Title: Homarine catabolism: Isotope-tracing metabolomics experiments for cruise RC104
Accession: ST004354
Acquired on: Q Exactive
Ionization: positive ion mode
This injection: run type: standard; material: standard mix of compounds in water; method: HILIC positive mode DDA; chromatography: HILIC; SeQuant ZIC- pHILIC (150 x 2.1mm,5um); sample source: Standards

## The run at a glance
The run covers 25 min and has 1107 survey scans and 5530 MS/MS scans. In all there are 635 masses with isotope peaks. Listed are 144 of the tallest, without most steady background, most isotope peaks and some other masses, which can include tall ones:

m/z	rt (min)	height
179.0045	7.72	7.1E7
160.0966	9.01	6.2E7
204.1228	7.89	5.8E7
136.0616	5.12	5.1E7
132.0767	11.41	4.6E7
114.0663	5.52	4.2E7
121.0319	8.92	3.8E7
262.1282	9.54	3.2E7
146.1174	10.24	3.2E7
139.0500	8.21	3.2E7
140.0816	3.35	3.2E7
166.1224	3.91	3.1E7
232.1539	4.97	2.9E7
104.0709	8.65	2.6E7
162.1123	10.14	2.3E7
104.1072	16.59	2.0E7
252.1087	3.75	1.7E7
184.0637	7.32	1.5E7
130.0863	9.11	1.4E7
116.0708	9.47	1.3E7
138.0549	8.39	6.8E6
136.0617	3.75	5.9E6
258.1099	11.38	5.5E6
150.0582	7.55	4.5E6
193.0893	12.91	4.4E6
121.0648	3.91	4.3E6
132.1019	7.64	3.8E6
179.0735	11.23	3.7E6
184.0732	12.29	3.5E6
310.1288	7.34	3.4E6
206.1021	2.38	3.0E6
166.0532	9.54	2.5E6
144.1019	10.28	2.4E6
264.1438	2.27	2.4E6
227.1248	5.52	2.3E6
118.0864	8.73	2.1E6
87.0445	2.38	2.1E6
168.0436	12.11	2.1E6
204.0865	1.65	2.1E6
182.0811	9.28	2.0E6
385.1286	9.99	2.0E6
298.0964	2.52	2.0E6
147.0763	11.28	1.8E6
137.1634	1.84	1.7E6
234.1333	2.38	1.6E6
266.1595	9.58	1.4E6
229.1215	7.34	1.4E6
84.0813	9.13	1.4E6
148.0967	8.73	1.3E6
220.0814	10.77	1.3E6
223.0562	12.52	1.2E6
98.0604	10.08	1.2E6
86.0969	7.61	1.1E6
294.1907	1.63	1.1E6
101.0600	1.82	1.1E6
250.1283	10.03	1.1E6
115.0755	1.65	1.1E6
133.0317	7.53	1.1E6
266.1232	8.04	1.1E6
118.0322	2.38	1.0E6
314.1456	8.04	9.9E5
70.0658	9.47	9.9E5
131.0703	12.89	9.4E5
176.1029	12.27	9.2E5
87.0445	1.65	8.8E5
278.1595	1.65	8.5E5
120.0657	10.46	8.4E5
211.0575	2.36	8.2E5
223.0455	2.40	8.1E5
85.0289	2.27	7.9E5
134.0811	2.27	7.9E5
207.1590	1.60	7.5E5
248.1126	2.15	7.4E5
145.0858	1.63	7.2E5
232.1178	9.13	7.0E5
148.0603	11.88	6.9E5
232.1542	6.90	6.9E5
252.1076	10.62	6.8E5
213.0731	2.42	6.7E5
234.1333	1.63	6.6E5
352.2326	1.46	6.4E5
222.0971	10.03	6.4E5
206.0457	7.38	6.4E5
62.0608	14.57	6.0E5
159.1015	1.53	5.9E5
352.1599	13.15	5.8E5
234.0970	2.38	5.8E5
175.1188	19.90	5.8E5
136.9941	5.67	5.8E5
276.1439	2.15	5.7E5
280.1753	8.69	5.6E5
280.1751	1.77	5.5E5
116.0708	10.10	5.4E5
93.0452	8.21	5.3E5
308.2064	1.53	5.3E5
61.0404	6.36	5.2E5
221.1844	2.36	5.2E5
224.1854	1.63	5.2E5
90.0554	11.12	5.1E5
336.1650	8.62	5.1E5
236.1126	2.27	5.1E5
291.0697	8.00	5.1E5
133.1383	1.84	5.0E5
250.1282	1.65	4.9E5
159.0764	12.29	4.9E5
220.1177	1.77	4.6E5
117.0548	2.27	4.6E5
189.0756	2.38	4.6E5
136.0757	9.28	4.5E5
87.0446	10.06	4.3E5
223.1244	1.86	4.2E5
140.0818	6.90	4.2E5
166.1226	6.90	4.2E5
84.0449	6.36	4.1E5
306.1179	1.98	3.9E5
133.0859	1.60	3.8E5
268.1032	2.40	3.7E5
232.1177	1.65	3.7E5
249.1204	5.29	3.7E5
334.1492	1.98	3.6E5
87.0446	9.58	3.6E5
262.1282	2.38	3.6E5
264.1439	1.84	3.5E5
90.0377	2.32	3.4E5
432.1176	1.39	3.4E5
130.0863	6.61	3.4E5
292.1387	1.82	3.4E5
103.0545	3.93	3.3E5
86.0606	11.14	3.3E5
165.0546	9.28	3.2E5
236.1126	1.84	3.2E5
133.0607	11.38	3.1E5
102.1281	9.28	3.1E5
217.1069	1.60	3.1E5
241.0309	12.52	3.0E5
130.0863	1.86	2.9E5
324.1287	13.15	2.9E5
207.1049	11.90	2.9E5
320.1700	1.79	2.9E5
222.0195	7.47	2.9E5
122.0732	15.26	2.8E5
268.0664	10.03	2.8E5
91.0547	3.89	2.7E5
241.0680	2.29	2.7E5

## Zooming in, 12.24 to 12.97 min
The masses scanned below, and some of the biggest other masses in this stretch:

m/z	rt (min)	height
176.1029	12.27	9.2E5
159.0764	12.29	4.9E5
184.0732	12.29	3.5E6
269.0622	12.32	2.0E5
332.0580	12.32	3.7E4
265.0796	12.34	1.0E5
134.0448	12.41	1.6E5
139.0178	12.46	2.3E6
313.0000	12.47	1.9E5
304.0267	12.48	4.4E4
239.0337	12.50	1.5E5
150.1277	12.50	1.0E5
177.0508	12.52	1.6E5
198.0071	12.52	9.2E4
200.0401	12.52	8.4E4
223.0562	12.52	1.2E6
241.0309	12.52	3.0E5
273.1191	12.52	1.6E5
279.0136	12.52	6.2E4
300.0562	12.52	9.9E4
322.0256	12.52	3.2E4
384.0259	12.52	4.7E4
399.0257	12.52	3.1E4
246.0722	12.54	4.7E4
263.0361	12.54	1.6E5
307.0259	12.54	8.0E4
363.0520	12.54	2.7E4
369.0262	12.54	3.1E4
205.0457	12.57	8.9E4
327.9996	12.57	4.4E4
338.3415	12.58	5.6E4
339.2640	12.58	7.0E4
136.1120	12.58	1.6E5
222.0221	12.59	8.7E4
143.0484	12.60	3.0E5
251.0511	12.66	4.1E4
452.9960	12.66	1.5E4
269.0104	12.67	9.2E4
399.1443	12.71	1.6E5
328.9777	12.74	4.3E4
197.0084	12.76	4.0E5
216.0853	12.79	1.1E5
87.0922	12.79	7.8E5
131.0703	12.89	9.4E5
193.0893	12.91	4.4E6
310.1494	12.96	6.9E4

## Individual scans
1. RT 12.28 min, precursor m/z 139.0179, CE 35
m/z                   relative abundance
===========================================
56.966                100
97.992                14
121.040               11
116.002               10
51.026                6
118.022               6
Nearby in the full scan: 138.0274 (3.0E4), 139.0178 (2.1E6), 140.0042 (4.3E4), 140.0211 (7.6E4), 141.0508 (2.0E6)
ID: Reads as calcium adduct ion (CaC4H7N2O+). Confidence 0.92.

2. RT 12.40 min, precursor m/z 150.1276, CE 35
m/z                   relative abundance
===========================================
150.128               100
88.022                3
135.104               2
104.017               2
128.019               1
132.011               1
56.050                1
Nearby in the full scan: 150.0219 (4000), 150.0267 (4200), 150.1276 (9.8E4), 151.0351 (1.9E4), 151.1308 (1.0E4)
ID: Best ion formula, uncertain: C10H16N+.

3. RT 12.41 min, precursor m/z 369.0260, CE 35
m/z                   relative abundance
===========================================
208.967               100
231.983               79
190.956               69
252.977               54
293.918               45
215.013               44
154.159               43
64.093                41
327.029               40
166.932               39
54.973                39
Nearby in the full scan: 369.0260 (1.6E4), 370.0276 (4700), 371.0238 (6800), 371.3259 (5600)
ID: Likely inorganic or metal-containing ion. Confidence 0.65.

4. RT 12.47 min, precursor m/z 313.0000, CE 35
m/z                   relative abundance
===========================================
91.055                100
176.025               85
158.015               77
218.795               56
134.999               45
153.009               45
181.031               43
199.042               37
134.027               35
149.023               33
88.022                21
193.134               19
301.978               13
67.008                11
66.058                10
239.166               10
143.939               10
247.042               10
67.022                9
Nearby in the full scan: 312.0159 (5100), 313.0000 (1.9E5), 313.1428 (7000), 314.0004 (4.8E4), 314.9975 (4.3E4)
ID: Fragments with one fitting formula: 149.023 C8H5O3+, 91.055 C7H7+. No confident formula. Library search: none.

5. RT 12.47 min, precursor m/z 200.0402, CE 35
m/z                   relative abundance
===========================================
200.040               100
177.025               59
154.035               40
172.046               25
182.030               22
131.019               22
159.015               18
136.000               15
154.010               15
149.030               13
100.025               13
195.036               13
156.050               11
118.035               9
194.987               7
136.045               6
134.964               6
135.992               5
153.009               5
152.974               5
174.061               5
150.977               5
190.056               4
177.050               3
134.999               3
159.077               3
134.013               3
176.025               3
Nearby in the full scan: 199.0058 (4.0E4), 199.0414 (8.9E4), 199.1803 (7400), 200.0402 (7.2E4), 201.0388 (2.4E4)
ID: Mass differences fit H2O to 182.030, CO to 172.046, CO2 to 156.050, CH2O2 to 154.035. No confident formula. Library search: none.

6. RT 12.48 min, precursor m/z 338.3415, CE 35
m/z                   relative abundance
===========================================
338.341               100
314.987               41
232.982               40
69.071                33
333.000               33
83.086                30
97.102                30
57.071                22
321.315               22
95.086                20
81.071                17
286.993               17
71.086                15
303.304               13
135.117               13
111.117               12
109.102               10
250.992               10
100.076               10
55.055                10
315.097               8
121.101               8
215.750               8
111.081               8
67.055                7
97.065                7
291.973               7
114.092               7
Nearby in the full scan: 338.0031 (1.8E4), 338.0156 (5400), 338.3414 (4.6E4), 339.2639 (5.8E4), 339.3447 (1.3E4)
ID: The ion is C22H44NO+. Confidence 0.97.
Assigned peaks: m/z 338.341 precursor; m/z 135.117 C10H15+; m/z 121.101 C9H13+; m/z 114.092 C6H12NO+; m/z 111.117 C8H15+; m/z 111.081 C7H11O+; m/z 109.102 C8H13+; m/z 100.076 C5H10NO+; m/z 97.102 C7H13+; m/z 97.065 C6H9O+; m/z 95.086 C7H11+; m/z 83.086 C6H11+; m/z 81.071 C6H9+; m/z 71.086 C5H11+; m/z 69.071 C5H9+; m/z 67.055 C5H7+; m/z 57.071 C4H9+; m/z 55.055 C4H7+

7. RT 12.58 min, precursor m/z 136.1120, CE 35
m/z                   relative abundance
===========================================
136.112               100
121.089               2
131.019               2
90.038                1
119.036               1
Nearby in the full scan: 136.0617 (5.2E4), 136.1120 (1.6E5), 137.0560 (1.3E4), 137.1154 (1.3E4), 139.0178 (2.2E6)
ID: The ion is C9H14N+.

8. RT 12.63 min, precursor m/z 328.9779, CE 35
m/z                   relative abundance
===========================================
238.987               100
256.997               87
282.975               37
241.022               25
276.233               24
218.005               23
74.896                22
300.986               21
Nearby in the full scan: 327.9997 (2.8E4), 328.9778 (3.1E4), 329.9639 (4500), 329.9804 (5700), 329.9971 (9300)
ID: Likely inorganic or metal-containing ion. A better scan would help confirm this. Confidence 0.78.

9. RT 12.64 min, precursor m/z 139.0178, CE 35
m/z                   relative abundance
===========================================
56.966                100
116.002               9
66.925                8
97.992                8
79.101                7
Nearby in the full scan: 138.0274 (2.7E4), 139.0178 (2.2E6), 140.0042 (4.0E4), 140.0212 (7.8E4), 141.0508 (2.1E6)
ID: Reads as calcium adduct ion (CaC4H7N2O+). A better scan would help confirm this. Confidence 0.91.

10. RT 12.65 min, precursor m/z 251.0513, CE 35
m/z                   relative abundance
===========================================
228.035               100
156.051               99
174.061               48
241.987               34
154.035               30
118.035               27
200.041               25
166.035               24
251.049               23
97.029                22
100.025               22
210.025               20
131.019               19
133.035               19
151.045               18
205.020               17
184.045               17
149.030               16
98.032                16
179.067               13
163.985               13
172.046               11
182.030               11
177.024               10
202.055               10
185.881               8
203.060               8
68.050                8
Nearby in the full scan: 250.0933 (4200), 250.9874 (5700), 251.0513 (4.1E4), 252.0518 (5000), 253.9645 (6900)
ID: Fragments with one fitting formula: 97.029 C5H5O2+. No confident formula. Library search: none.

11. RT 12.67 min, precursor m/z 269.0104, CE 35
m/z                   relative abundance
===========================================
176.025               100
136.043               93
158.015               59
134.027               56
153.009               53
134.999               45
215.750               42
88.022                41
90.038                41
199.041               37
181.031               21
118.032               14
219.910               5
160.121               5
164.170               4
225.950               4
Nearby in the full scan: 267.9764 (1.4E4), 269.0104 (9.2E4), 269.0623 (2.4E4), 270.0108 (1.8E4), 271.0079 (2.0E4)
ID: Likely metal adduct ion. Confidence 0.51.

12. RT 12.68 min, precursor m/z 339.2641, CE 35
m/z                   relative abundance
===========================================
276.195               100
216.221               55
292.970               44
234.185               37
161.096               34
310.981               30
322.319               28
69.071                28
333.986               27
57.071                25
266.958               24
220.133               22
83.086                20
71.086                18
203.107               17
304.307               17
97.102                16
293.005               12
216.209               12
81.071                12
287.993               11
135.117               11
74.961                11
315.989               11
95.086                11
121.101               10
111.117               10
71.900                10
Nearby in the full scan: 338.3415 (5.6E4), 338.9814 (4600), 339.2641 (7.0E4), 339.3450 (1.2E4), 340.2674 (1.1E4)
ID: Best ion formula, uncertain: C19H35N2O3+.

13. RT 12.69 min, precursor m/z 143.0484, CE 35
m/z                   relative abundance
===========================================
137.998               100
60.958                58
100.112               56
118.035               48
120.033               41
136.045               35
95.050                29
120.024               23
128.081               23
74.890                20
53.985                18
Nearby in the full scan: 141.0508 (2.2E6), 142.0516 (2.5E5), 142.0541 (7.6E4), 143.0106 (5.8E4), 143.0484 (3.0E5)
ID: Fragments with one fitting formula: 95.050 C6H7O+. No confident formula. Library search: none.

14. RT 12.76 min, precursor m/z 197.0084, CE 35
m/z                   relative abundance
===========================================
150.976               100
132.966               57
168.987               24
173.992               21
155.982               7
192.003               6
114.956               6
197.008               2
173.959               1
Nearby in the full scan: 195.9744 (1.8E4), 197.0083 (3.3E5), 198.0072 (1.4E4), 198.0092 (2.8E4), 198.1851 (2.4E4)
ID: Likely inorganic or metal-containing ion. Confidence 0.80.

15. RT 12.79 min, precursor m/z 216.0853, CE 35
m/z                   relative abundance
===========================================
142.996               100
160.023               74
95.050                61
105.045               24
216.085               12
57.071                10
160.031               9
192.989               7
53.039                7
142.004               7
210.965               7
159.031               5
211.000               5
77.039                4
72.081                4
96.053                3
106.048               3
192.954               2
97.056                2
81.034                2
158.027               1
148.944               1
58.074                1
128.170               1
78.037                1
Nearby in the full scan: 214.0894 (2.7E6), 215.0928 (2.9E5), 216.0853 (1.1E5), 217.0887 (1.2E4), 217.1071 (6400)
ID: Mass differences fit C4H8 to 160.023. Fragments with one fitting formula: 105.045 C6H5N2+, 95.050 C6H7O+. No confident formula. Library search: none.

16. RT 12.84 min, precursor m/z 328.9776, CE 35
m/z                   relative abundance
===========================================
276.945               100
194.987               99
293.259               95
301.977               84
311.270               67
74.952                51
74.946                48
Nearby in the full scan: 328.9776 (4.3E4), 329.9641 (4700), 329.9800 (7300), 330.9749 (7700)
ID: Likely inorganic or metal-containing ion. Confidence 0.65.

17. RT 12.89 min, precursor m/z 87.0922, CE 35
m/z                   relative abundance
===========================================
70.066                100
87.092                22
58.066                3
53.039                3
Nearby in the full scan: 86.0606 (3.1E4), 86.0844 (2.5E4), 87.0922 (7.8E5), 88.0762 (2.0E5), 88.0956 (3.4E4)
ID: C4H11N2+; most likely C4H10N2 as [M+H]+. No structure assigned. Confidence 0.85.
Candidates for C4H10N2 [M+H]+, with the chance of each: 2-methylprop-1-ene-1,1-diamine, CC(C)=C(N)N, p=0.11; 1-imino-2-methylpropan-2-amine, CC(C)(N)C=N, p=0.04; but-3-ene-1,1-diamine, C=CCC(N)N, p=0.04; 2-(methylideneamino)propan-2-amine, C=NC(C)(C)N, p=0.04; pyrrolidin-3-amine, NC1CCNC1, p=0.03; not listed, p=0.74
Assigned peaks: m/z 87.092 precursor; m/z 70.066 C4H8N+ (NH3 lost)

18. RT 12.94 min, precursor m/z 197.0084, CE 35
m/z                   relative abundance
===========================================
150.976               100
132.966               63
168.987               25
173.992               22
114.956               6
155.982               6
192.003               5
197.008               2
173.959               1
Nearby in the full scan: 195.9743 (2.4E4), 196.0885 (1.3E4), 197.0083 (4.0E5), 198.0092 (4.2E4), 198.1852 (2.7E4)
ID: Likely inorganic or metal-containing ion. Confidence 0.80.

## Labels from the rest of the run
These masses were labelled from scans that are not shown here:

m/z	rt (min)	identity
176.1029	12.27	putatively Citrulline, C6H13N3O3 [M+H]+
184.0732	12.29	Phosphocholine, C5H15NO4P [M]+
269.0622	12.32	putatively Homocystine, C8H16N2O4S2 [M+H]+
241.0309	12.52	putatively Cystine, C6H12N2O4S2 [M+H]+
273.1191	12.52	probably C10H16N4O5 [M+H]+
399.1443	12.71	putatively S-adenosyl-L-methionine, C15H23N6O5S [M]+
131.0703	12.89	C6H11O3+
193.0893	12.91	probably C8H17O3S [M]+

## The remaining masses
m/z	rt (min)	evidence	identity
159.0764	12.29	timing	probably [M+H-NH3]+ of the molecule that gives 176.1029 (putatively Citrulline)
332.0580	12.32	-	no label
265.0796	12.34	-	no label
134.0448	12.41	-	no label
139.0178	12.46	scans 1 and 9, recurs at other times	probably a calcium adduct ion (perhaps background, or a peak's tail)
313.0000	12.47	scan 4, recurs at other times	no label (perhaps background, or a peak's tail)
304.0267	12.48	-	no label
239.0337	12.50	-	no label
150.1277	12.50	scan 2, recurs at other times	tentatively C10H16N+ (perhaps background, or a peak's tail)
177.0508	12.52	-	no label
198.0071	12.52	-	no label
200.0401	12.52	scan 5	no label
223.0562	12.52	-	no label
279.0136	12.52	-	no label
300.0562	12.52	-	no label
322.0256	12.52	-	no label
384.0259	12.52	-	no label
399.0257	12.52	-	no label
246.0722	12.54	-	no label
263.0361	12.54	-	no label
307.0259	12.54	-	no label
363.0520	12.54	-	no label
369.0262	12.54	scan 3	probably an inorganic or metal-containing ion
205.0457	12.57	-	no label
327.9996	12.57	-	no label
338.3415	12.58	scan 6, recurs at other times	C22H44NO+ (perhaps background, or a peak's tail)
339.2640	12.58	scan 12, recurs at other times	tentatively C19H35N2O3+ (perhaps background, or a peak's tail)
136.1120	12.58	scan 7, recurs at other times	probably C9H14N+ (perhaps background, or a peak's tail)
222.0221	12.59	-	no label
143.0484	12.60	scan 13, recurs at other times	no label (perhaps background, or a peak's tail)
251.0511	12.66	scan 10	no label
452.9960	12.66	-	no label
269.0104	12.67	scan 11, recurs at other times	probably a metal adduct ion (perhaps background, or a peak's tail)
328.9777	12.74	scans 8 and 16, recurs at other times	probably an inorganic or metal-containing ion (perhaps background, or a peak's tail)
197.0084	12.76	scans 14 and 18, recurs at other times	probably an inorganic or metal-containing ion (perhaps background, or a peak's tail)
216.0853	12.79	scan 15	no label
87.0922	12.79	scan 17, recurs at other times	probably C4H10N2 [M+H]+ (perhaps background, or a peak's tail)
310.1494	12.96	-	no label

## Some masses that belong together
- At 12.27 min, 2 masses probably come from one molecule, putatively Citrulline (C6H13N3O3): 176.1029 [M+H]+ and 159.0764 [M+H-NH3]+.